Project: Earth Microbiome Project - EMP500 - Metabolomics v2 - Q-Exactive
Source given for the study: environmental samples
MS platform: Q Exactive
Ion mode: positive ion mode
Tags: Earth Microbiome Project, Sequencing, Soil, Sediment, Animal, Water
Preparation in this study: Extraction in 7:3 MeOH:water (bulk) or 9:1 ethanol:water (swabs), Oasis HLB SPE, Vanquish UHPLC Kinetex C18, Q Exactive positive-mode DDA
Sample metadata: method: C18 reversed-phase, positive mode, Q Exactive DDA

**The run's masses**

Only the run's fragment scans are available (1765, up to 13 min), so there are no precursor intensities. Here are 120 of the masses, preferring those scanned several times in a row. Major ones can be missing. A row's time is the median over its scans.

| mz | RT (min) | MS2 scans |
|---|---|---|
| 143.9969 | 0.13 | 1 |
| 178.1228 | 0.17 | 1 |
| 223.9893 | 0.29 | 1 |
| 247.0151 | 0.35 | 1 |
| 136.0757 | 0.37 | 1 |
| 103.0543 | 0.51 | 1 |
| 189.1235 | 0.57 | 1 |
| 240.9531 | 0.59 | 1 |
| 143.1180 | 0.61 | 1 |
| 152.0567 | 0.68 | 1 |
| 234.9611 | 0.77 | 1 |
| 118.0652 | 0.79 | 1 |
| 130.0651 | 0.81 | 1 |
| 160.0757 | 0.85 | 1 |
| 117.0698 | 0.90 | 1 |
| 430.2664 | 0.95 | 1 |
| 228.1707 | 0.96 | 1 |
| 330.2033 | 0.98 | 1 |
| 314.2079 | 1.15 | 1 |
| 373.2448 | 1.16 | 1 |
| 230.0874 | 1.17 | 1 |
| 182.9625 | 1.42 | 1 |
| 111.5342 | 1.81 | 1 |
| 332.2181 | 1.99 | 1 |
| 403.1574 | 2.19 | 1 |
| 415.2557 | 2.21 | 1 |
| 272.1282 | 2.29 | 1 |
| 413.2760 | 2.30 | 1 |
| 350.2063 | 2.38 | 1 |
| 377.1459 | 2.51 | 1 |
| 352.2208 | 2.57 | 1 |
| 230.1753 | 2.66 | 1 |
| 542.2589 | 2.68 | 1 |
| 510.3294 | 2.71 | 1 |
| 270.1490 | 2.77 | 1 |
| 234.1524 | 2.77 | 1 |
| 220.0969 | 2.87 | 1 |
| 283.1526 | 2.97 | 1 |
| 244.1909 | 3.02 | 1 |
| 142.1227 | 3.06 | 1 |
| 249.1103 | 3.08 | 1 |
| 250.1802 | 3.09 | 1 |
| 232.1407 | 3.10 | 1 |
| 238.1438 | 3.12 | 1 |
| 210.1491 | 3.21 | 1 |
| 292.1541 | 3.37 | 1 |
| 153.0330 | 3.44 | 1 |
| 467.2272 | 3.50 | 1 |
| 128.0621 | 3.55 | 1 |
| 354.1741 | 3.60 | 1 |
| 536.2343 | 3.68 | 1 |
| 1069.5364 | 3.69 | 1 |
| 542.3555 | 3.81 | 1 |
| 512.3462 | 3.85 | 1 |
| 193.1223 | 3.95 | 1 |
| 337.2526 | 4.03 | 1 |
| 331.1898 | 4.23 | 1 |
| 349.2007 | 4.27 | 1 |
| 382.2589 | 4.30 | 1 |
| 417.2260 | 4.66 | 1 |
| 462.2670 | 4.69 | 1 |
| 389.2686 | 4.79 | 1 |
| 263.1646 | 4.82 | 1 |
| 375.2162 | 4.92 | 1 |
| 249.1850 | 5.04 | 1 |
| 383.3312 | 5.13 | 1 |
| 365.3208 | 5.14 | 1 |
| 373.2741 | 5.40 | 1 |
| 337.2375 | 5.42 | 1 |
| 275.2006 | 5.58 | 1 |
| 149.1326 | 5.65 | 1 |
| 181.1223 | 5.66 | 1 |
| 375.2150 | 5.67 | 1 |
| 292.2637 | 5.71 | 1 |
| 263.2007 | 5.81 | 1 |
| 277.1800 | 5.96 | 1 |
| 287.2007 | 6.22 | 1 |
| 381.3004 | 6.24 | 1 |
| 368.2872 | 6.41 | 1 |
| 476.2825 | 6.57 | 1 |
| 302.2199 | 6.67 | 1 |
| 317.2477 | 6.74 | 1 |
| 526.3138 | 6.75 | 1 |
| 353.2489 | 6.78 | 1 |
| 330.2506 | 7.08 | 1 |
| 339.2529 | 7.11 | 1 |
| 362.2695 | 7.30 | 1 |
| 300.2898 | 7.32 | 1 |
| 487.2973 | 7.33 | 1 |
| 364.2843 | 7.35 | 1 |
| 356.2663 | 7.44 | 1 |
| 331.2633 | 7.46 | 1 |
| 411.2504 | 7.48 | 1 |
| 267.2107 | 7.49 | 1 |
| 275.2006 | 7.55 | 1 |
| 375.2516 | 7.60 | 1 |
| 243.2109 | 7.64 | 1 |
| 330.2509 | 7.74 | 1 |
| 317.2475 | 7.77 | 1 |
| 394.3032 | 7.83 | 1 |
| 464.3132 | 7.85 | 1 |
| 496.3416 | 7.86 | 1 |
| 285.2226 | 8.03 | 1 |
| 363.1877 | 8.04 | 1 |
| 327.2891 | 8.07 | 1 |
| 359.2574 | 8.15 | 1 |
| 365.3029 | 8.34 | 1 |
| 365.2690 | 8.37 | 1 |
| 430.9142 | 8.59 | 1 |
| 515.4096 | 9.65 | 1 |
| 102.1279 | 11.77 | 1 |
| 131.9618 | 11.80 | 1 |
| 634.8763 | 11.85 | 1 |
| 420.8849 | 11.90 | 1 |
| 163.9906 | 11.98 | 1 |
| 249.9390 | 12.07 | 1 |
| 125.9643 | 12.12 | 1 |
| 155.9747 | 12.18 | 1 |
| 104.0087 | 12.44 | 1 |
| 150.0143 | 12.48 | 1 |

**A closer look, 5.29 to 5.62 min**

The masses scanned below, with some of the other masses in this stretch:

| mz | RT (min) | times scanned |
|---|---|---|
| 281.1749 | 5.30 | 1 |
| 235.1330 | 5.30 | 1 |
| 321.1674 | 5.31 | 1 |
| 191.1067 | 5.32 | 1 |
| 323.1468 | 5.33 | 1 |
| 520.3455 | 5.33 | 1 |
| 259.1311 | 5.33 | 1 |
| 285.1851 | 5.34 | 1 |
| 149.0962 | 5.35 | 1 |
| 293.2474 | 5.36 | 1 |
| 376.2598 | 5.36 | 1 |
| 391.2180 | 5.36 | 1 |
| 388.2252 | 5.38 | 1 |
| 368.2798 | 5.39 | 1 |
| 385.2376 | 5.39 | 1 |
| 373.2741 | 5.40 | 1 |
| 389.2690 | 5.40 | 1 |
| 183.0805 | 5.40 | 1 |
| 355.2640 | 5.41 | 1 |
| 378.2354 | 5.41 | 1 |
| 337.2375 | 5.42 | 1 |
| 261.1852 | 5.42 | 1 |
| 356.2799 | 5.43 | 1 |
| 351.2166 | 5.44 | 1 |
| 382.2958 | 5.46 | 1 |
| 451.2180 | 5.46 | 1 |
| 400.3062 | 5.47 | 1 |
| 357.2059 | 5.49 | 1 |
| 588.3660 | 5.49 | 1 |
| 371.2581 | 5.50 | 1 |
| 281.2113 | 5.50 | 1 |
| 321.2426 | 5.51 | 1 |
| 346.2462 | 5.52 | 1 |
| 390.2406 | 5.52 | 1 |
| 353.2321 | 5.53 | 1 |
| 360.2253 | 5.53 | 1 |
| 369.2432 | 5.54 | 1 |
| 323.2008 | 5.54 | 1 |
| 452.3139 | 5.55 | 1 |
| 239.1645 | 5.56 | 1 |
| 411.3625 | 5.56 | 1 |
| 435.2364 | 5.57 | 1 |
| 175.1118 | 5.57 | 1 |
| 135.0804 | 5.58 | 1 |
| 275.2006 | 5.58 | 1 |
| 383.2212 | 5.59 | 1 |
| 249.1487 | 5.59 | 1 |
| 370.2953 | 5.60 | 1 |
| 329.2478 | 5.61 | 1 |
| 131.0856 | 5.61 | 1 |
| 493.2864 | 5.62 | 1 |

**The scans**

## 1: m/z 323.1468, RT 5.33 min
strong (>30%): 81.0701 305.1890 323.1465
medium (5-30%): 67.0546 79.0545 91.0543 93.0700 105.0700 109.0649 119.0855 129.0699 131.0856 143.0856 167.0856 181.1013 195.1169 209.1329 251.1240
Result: Best ion formula, uncertain: C15H24NaO6+. This scan alone may not settle the call. Confidence 0.80.
Peaks:
- 67.0546: C5H7+
- 79.0545: C6H7+
- 81.0701: C6H9+
- 91.0543: C7H7+
- 93.0700: C7H9+
- 105.0700: C8H9+
- 109.0649: C7H9O+
- 119.0855: C9H11+
- 129.0699: C10H9+
- 143.0856: C11H11+
- 167.0856: C13H11+
- 181.1013: C14H13+
- 323.1465: precursor

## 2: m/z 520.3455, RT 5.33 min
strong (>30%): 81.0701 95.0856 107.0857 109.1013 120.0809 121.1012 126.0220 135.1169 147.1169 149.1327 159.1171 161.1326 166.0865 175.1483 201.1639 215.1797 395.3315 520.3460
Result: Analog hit: (((7b)-7-hydroxy-24-oxocholan-24-yl)amino)ethanesulfonic acid | CC(CCC(=O)NCCS(=O)(=O)O)C1CCC2C3C(O)CC4CCCCC4(C)C3CCC12C | [M+H-H2O]+ | delta +54.0470 | +C4H6. (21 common, 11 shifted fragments) That gives C30H50NO4S+. Treat the relationship as a lead only.
Peaks:
- 81.0701: C6H9+
- 95.0856: C7H11+
- 107.0857: C8H11+
- 109.1013: C8H13+
- 121.1012: C9H13+
- 126.0220: C2H8NO3S+
- 135.1169: C10H15+
- 147.1169: C11H15+
- 149.1327: C11H17+
- 159.1171: C12H15+
- 161.1326: C12H17+
- 175.1483: C13H19+
- 201.1639: C15H21+
- 215.1797: C16H23+
- 395.3315: C28H43O+
- 520.3460: precursor

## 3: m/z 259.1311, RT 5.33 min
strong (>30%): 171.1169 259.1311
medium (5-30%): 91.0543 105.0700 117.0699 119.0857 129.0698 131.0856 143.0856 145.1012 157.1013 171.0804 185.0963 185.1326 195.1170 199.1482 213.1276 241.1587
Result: Best ion formula, uncertain: C14H20NaO3+. This ion alone may not settle the call. Confidence 0.77.
Peaks:
- 91.0543: C7H7+
- 105.0700: C8H9+
- 117.0699: C9H9+
- 119.0857: C9H11+
- 129.0698: C10H9+
- 143.0856: C11H11+
- 145.1012: C11H13+
- 157.1013: C12H13+
- 171.0804: C12H11O+
- 171.1169: C13H15+
- 185.0963: C13H13O+
- 185.1326: C14H17+
- 259.1311: precursor

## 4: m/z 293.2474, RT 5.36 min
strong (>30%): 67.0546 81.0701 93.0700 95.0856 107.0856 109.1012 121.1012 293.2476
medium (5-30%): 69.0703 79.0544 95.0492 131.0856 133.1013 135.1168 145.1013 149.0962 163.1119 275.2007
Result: A weak lead: FA 18:3 methyl ester, C19H32O2, [M+H]+. Confidence 0.57.
Peaks:
- 67.0546: C5H7+
- 69.0703: C5H9+
- 79.0544: C6H7+
- 81.0701: C6H9+
- 93.0700: C7H9+
- 95.0492: C6H7O+
- 95.0856: C7H11+
- 107.0856: C8H11+
- 109.1012: C8H13+
- 121.1012: C9H13+
- 135.1168: C10H15+
- 145.1013: C11H13+
- 149.0962: C10H13O+
- 163.1119: C11H15O+
- 293.2476: precursor

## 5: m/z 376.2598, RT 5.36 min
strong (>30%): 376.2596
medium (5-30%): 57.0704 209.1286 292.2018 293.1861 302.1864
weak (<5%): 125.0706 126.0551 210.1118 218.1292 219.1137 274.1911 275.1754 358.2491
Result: [M+H]+ of C21H33N3O3, probably CC(C)(C)C(=O)Nc1cc(NC(=O)C(C)(C)C)cc(NC(=O)C(C)(C)C)c1. Confidence 0.75. Class: Benzene and substituted derivatives.
Peaks:
- 57.0704: C4H9+ (*C(C)(C)C)
- 126.0551: C6H8NO2+
- 209.1286: C11H17N2O2+
- 210.1118: C11H16NO3+
- 218.1292: C12H16N3O+
- 219.1137: C12H15N2O2+
- 275.1754: C16H23N2O2+ (*c1cc(NC(=O)C(C)(C)C)cc(NC(=O)C(C)(C)C)c1)
- 292.2018: C16H26N3O2+ (*Nc1cc(NC(=O)C(C)(C)C)cc(NC(=O)C(C)(C)C)c1)
- 293.1861: C16H25N2O3+ loss of C5H9N
- 302.1864: C17H24N3O2+ loss of C4H10O
- 358.2491: C21H32N3O2+ loss of H2O
- 376.2596: precursor
Possible structures for C21H33N3O3 [M+H]+ (probability):
- 75% CC(C)(C)C(=O)Nc1cc(NC(=O)C(C)(C)C)cc(NC(=O)C(C)(C)C)c1
- 25% other

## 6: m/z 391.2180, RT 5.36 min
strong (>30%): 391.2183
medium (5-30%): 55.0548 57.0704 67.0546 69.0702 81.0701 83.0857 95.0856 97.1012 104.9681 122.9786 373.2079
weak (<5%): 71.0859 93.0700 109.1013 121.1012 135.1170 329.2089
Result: Neutral losses: H2O to 373.2079. Fragments with one fitting formula: 135.1170 C10H15+, 121.1012 C9H13+, 109.1013 C8H13+, 97.1012 C7H13+, 95.0856 C7H11+, 93.0700 C7H9+, 83.0857 C6H11+, 81.0701 C6H9+, 71.0859 C5H11+, 69.0702 C5H9+, 67.0546 C5H7+, 57.0704 C4H9+, 55.0548 C4H7+.

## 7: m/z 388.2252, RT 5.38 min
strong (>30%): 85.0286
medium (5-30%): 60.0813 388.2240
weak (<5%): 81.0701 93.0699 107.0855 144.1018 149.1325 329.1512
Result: Fragments with one fitting formula: 85.0286 C4H5O2+, 60.0813 C3H10N+. Candidate ion formulas, none certain: C19H35NO5P+, score 0.12.

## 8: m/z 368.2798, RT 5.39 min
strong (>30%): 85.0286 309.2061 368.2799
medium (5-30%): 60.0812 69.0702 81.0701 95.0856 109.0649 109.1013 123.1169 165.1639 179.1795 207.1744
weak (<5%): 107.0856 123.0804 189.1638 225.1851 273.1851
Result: Fragments are those of a acylcarnitine. Mass fits CAR 14:2, C21H37NO4, as [M+H]+. Double-bond position and branching are not determined.
Peaks:
- 60.0812: C3H10N+
- 69.0702: C5H9+
- 81.0701: C6H9+
- 85.0286: C4H5O2+
- 95.0856: C7H11+
- 107.0856: C8H11+
- 109.0649: C7H9O+
- 109.1013: C8H13+
- 123.0804: C8H11O+
- 123.1169: C9H15+
- 165.1639: C12H21+
- 179.1795: C13H23+
- 189.1638: C14H21+
- 207.1744: C14H23O+
- 225.1851: C14H25O2+
- 273.1851: C18H25O2+
- 309.2061: C18H29O4+ loss of C3H9N
- 368.2799: precursor

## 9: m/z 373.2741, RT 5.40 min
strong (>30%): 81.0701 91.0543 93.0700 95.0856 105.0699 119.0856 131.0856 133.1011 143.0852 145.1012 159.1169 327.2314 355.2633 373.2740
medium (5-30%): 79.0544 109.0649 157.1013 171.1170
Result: Composition C24H37O3+; not identified further. Confidence 1.00. Class: Fatty Acyls.
Peaks:
- 79.0544: C6H7+
- 81.0701: C6H9+
- 91.0543: C7H7+
- 93.0700: C7H9+
- 95.0856: C7H11+
- 105.0699: C8H9+
- 109.0649: C7H9O+
- 119.0856: C9H11+
- 143.0852: C11H11+
- 145.1012: C11H13+
- 157.1013: C12H13+
- 159.1169: C12H15+
- 171.1170: C13H15+
- 327.2314: C22H31O2+ loss of C2H6O
- 355.2633: C24H35O2+ loss of H2O
- 373.2740: precursor

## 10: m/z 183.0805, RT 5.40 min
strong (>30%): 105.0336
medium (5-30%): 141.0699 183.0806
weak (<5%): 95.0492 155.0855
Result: Composition C13H11O+; not identified further. Confidence 1.00. Class: Benzene and substituted derivatives.
Peaks:
- 95.0492: C6H7O+ loss of C7H4
- 105.0336: C7H5O+ loss of C6H6
- 141.0699: C11H9+ loss of C2H2O
- 183.0806: precursor

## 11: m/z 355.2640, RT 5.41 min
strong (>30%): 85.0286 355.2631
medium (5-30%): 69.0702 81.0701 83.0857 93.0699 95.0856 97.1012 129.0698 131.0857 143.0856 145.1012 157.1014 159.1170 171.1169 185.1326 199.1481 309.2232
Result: Likely formula C24H36O3 ([M+H-H2O]+, ion C24H35O2+). Confidence 0.88. Class: Fatty Acyls.
Peaks:
- 69.0702: C5H9+
- 81.0701: C6H9+
- 83.0857: C6H11+
- 85.0286: C4H5O2+
- 93.0699: C7H9+
- 95.0856: C7H11+
- 97.1012: C7H13+
- 129.0698: C10H9+
- 143.0856: C11H11+
- 145.1012: C11H13+
- 157.1014: C12H13+
- 159.1170: C12H15+
- 171.1169: C13H15+
- 185.1326: C14H17+
- 199.1481: C15H19+
- 355.2631: precursor

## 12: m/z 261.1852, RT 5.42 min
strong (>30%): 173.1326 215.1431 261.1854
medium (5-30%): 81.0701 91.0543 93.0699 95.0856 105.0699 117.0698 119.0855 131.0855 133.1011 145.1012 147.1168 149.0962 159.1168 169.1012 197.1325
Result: A weak lead: FA 17:4;O, C17H26O3, [M+H-H2O]+. Confidence 0.56.
Peaks:
- 81.0701: C6H9+
- 91.0543: C7H7+
- 93.0699: C7H9+
- 95.0856: C7H11+
- 105.0699: C8H9+
- 117.0698: C9H9+
- 119.0855: C9H11+
- 145.1012: C11H13+
- 147.1168: C11H15+
- 149.0962: C10H13O+
- 159.1168: C12H15+
- 173.1326: C13H17+ loss of C4H8O2
- 197.1325: C15H17+
- 215.1431: C15H19O+ loss of C2H6O
- 261.1854: precursor

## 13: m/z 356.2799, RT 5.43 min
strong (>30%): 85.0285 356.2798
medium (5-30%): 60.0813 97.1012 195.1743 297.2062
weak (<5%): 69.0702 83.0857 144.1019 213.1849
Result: Level 3: CAR 13:1 | C20H37NO4 | [M+H]+.
Peaks:
- 60.0813: C3H10N+
- 83.0857: C6H11+
- 85.0285: C4H5O2+
- 97.1012: C7H13+
- 195.1743: C13H23O+
- 213.1849: C13H25O2+
- 297.2062: C17H29O4+ loss of C3H9N
- 356.2798: precursor

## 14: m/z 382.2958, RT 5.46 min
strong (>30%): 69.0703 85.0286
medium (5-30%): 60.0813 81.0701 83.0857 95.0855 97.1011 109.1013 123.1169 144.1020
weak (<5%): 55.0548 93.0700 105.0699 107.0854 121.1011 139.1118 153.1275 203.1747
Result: Level 3: related to CAR 18:2, with -C3H6 (-42.0470 Da). (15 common, 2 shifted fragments) That gives C22H39NO4 ([M+H]+). The scaffold is a hypothesis.
Peaks:
- 55.0548: C4H7+
- 60.0813: C3H10N+
- 69.0703: C5H9+
- 81.0701: C6H9+
- 83.0857: C6H11+
- 85.0286: C4H5O2+
- 95.0855: C7H11+
- 97.1011: C7H13+
- 105.0699: C8H9+
- 109.1013: C8H13+
- 121.1011: C9H13+
- 123.1169: C9H15+
- 144.1020: C7H14NO2+

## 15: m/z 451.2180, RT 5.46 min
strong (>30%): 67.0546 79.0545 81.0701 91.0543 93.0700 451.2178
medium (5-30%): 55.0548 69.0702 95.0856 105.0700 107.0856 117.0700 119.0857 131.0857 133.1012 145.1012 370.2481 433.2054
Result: Best formula C20H34O11 as [M+H]+; not identified further.
Peaks:
- 55.0548: C4H7+
- 67.0546: C5H7+
- 69.0702: C5H9+
- 79.0545: C6H7+
- 81.0701: C6H9+
- 91.0543: C7H7+
- 93.0700: C7H9+
- 95.0856: C7H11+
- 105.0700: C8H9+
- 107.0856: C8H11+
- 117.0700: C9H9+
- 119.0857: C9H11+
- 145.1012: C11H13+
- 433.2054: C20H33O10+ loss of H2O
- 451.2178: precursor

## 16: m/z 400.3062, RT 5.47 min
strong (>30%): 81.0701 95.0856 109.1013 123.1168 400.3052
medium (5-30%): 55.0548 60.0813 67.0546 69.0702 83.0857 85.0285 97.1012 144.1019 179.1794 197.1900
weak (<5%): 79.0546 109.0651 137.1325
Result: Composition C22H42NO5+; not identified further. Confidence 0.92.
Peaks:
- 55.0548: C4H7+
- 60.0813: C3H10N+
- 67.0546: C5H7+
- 69.0702: C5H9+
- 79.0546: C6H7+
- 81.0701: C6H9+
- 83.0857: C6H11+
- 85.0285: C4H5O2+
- 95.0856: C7H11+
- 97.1012: C7H13+
- 109.0651: C7H9O+
- 109.1013: C8H13+
- 123.1168: C9H15+
- 137.1325: C10H17+
- 144.1019: C7H14NO2+
- 179.1794: C13H23+
- 197.1900: C13H25O+
- 400.3052: precursor

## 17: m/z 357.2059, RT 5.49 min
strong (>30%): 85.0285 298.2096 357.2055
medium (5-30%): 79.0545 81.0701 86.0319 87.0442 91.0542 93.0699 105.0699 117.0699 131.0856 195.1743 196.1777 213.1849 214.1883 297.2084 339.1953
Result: Best ion formula, uncertain: C22H29O4+. Confidence 0.84.
Peaks:
- 79.0545: C6H7+
- 81.0701: C6H9+
- 85.0285: C4H5O2+
- 87.0442: C4H7O2+
- 91.0542: C7H7+
- 93.0699: C7H9+
- 105.0699: C8H9+
- 117.0699: C9H9+
- 195.1743: C13H23O+
- 339.1953: C22H27O3+ loss of H2O
- 357.2055: precursor

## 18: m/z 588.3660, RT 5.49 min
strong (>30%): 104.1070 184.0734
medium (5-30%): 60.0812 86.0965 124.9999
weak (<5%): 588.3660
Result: [M+H]+ of PC 22:3, C30H54NO8P. Confidence 0.95.
Peaks:
- 60.0812: C3H10N+
- 86.0965: C5H12N+
- 104.1070: C5H14NO+
- 124.9999: C2H6O4P+
- 184.0734: C5H15NO4P+
- 588.3660: precursor

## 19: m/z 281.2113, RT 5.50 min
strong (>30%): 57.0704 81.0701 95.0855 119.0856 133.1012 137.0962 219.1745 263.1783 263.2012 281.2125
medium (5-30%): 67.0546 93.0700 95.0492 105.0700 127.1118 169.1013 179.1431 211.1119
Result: Composition C17H29O3+; not identified further. Confidence 1.00.
Peaks:
- 57.0704: C4H9+
- 67.0546: C5H7+
- 81.0701: C6H9+
- 93.0700: C7H9+
- 95.0492: C6H7O+
- 95.0855: C7H11+
- 105.0700: C8H9+
- 119.0856: C9H11+
- 127.1118: C8H15O+
- 137.0962: C9H13O+
- 179.1431: C12H19O+
- 219.1745: C15H23O+ loss of C2H6O2
- 263.2012: C17H27O2+ loss of H2O
- 281.2125: precursor

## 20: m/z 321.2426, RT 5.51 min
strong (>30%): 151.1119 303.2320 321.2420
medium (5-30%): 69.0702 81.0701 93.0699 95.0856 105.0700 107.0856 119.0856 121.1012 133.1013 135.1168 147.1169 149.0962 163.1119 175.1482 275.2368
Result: Tentatively 12,15-Epoxy-13,14-dimethyloctadeca-12,14,16-trienoic acid, CC=Cc1oc(CCCCCCCCCCC(=O)O)c(C)c1C or a related isomer (C20H32O3, [M+H]+). Confidence 0.57.
Peaks:
- 69.0702: C5H9+
- 81.0701: C6H9+
- 93.0699: C7H9+
- 95.0856: C7H11+
- 105.0700: C8H9+
- 107.0856: C8H11+
- 119.0856: C9H11+
- 121.1012: C9H13+
- 135.1168: C10H15+
- 147.1169: C11H15+
- 149.0962: C10H13O+
- 151.1119: C10H15O+
- 163.1119: C11H15O+
- 175.1482: C13H19+
- 275.2368: C19H31O+ loss of CH2O2
- 303.2320: C20H31O2+ loss of H2O
- 321.2420: precursor

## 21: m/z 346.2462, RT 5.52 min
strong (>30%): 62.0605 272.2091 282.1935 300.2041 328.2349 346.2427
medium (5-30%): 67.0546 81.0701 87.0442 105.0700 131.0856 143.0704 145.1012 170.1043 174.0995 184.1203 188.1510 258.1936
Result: Neutral losses: H2O to 328.2349, C2H6O to 300.2041. Fragments with one fitting formula: 145.1012 C11H13+, 143.0704 C7H11O3+, 105.0700 C8H9+, 87.0442 C4H7O2+, 81.0701 C6H9+, 67.0546 C5H7+, 62.0605 C2H8NO+.

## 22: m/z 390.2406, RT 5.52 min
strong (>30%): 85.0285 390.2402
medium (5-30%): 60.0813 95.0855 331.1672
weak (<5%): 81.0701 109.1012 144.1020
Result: Fragments with one fitting formula: 95.0855 C7H11+, 85.0285 C4H5O2+, 60.0813 C3H10N+. Candidate ion formulas, none certain: C19H37NO5P+, score 0.37.

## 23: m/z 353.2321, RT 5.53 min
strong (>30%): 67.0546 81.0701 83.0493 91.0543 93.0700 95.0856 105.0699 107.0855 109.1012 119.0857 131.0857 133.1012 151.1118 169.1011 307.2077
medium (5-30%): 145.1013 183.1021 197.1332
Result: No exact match. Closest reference: Lagochilin, CC1CCC2C(C)(CO)C(O)CCC2(C)C12CCC(CO)(CCO)O2 ([M+H]+ 357.2636), shifted by -4.0313 (-H4). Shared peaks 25, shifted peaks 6. Formula C20H32O5, [M+H]+. The scaffold is a hypothesis.
Peaks:
- 67.0546: C5H7+
- 81.0701: C6H9+
- 83.0493: C5H7O+
- 91.0543: C7H7+
- 93.0700: C7H9+
- 95.0856: C7H11+
- 105.0699: C8H9+
- 107.0855: C8H11+
- 109.1012: C8H13+
- 119.0857: C9H11+
- 145.1013: C11H13+
- 169.1011: C13H13+

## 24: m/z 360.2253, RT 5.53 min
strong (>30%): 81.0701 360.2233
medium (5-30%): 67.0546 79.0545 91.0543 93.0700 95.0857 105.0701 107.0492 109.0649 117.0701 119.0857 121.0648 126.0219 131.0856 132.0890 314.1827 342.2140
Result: Composition C22H31O4+; not identified further. The selected precursor is its M+1 isotope peak. Confidence 0.95.

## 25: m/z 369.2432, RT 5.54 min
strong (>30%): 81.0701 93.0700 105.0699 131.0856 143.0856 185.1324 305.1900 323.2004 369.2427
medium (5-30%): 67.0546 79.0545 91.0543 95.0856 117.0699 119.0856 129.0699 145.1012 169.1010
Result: Composition C24H33O3+; not identified further. Confidence 1.00. Class: Fatty Acyls.
Peaks:
- 67.0546: C5H7+
- 79.0545: C6H7+
- 81.0701: C6H9+
- 91.0543: C7H7+
- 93.0700: C7H9+
- 95.0856: C7H11+
- 105.0699: C8H9+
- 117.0699: C9H9+
- 119.0856: C9H11+
- 129.0699: C10H9+
- 143.0856: C11H11+
- 145.1012: C11H13+
- 169.1010: C13H13+
- 185.1324: C14H17+
- 305.1900: C22H25O+
- 323.2004: C22H27O2+ loss of C2H6O
- 369.2427: precursor

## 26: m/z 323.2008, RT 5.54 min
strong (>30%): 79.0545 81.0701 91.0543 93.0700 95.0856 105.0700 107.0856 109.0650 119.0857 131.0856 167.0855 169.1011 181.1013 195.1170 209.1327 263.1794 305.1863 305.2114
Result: Composition C22H27O2+; not identified further. Confidence 0.99.
Peaks:
- 79.0545: C6H7+
- 81.0701: C6H9+
- 91.0543: C7H7+
- 93.0700: C7H9+
- 95.0856: C7H11+
- 105.0700: C8H9+
- 107.0856: C8H11+
- 109.0650: C7H9O+
- 119.0857: C9H11+
- 167.0855: C13H11+
- 169.1011: C13H13+
- 181.1013: C14H13+
- 195.1170: C15H15+
- 209.1327: C16H17+
- 263.1794: C20H23+ loss of C2H4O2

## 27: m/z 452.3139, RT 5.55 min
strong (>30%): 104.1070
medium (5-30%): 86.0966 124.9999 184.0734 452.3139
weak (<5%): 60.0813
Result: Likely formula C22H46NO6P ([M+H]+, ion C22H47NO6P+). Confidence 0.95. Class: Glycerophospholipids.
Peaks:
- 86.0966: C5H12N+
- 104.1070: C5H14NO+
- 124.9999: C2H6O4P+
- 184.0734: C5H15NO4P+
- 452.3139: precursor

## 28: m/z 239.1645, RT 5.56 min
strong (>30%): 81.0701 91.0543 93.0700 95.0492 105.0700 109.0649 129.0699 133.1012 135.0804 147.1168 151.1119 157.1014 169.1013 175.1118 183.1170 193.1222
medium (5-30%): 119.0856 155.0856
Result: Composition C14H23O3+; not identified further. Confidence 0.99.
Peaks:
- 81.0701: C6H9+
- 91.0543: C7H7+
- 93.0700: C7H9+
- 95.0492: C6H7O+
- 105.0700: C8H9+
- 109.0649: C7H9O+
- 119.0856: C9H11+
- 129.0699: C10H9+
- 135.0804: C9H11O+
- 147.1168: C11H15+ loss of C3H8O3
- 151.1119: C10H15O+ loss of C4H8O2
- 155.0856: C12H11+
- 157.1014: C12H13+
- 169.1013: C13H13+
- 175.1118: C12H15O+
- 193.1222: C12H17O2+ loss of C2H6O

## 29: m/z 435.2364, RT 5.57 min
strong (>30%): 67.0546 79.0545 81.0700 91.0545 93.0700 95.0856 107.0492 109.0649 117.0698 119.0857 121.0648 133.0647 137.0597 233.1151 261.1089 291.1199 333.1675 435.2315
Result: Fragments with one fitting formula: 121.0648 C8H9O+, 119.0857 C9H11+, 117.0698 C9H9+, 109.0649 C7H9O+, 107.0492 C7H7O+, 95.0856 C7H11+, 93.0700 C7H9+, 91.0545 C7H7+, 81.0700 C6H9+, 79.0545 C6H7+, 67.0546 C5H7+. Candidate ion formulas, none certain: C22H36NaO7+, score 0.10.

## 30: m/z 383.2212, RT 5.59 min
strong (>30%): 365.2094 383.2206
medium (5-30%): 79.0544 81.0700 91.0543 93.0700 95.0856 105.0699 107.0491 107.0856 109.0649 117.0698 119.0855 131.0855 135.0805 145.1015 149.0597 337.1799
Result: Best ion formula, uncertain: C24H31O4+. Confidence 0.88.
Peaks:
- 79.0544: C6H7+
- 81.0700: C6H9+
- 91.0543: C7H7+
- 93.0700: C7H9+
- 95.0856: C7H11+
- 105.0699: C8H9+
- 107.0491: C7H7O+
- 107.0856: C8H11+
- 109.0649: C7H9O+
- 117.0698: C9H9+
- 119.0855: C9H11+
- 135.0805: C9H11O+
- 145.1015: C11H13+
- 149.0597: C9H9O2+
- 337.1799: C22H25O3+ loss of C2H6O
- 383.2206: precursor

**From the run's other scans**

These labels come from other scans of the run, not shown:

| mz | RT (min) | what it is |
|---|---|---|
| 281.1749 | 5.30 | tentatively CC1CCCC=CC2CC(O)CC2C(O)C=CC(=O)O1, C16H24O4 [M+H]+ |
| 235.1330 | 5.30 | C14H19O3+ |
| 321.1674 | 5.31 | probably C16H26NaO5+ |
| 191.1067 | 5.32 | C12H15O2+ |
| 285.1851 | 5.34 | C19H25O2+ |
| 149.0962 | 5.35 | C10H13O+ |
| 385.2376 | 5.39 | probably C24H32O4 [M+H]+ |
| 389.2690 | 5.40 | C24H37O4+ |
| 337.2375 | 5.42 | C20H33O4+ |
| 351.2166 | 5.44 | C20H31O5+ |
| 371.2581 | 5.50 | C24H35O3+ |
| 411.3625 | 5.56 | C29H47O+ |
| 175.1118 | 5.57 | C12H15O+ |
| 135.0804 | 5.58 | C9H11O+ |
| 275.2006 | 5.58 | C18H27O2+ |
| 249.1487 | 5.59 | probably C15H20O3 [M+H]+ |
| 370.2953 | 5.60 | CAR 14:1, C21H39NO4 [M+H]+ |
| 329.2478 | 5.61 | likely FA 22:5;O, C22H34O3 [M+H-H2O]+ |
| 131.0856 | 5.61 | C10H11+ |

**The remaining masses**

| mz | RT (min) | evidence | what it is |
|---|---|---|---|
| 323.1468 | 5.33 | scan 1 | tentatively C15H24NaO6+ |
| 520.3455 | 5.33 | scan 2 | C30H50NO4S+ |
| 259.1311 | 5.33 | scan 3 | tentatively C14H20NaO3+ |
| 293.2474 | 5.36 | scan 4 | tentatively FA 18:3 methyl ester, C19H32O2 [M+H]+ |
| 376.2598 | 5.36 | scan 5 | likely CC(C)(C)C(=O)Nc1cc(NC(=O)C(C)(C)C)cc(NC(=O)C(C)(C)C)c1, C21H33N3O3 [M+H]+, usually a lab contaminant |
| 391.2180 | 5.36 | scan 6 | unlabelled |
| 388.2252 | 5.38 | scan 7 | unlabelled |
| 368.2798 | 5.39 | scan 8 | CAR 14:2, C21H37NO4 [M+H]+ |
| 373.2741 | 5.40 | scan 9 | C24H37O3+ |
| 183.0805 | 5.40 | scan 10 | C13H11O+ |
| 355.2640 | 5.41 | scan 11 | probably C24H36O3 [M+H-H2O]+ |
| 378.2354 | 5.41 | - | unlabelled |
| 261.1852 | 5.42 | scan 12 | tentatively FA 17:4;O, C17H26O3 [M+H-H2O]+ |
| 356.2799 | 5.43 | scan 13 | CAR 13:1, C20H37NO4 [M+H]+ |
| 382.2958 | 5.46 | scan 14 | probably C22H39NO4 [M+H]+ |
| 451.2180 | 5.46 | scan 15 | probably C20H34O11 [M+H]+ |
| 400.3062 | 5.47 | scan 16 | C22H42NO5+ |
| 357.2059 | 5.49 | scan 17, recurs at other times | tentatively C22H29O4+ (perhaps background, or a peak's tail) |
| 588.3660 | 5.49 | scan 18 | PC 22:3, C30H54NO8P [M+H]+ |
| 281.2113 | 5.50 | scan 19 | C17H29O3+ |
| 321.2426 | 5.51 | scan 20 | tentatively 12,15-Epoxy-13,14-dimethyloctadeca-12,14,16-trienoic acid or an isomer, C20H32O3 [M+H]+ |
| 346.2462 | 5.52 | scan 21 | unlabelled |
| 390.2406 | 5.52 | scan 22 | unlabelled |
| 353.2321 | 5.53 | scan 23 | probably C20H32O5 [M+H]+ |
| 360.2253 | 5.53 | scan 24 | perhaps an isotope peak of C22H31O4+ |
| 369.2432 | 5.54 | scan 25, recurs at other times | C24H33O3+ (perhaps background, or a peak's tail) |
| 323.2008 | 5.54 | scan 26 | C22H27O2+ |
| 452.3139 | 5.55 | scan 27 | probably C22H46NO6P [M+H]+ |
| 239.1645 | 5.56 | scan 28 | C14H23O3+ |
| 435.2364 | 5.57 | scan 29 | unlabelled |
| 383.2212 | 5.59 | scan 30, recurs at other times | tentatively C24H31O4+ (perhaps background, or a peak's tail) |
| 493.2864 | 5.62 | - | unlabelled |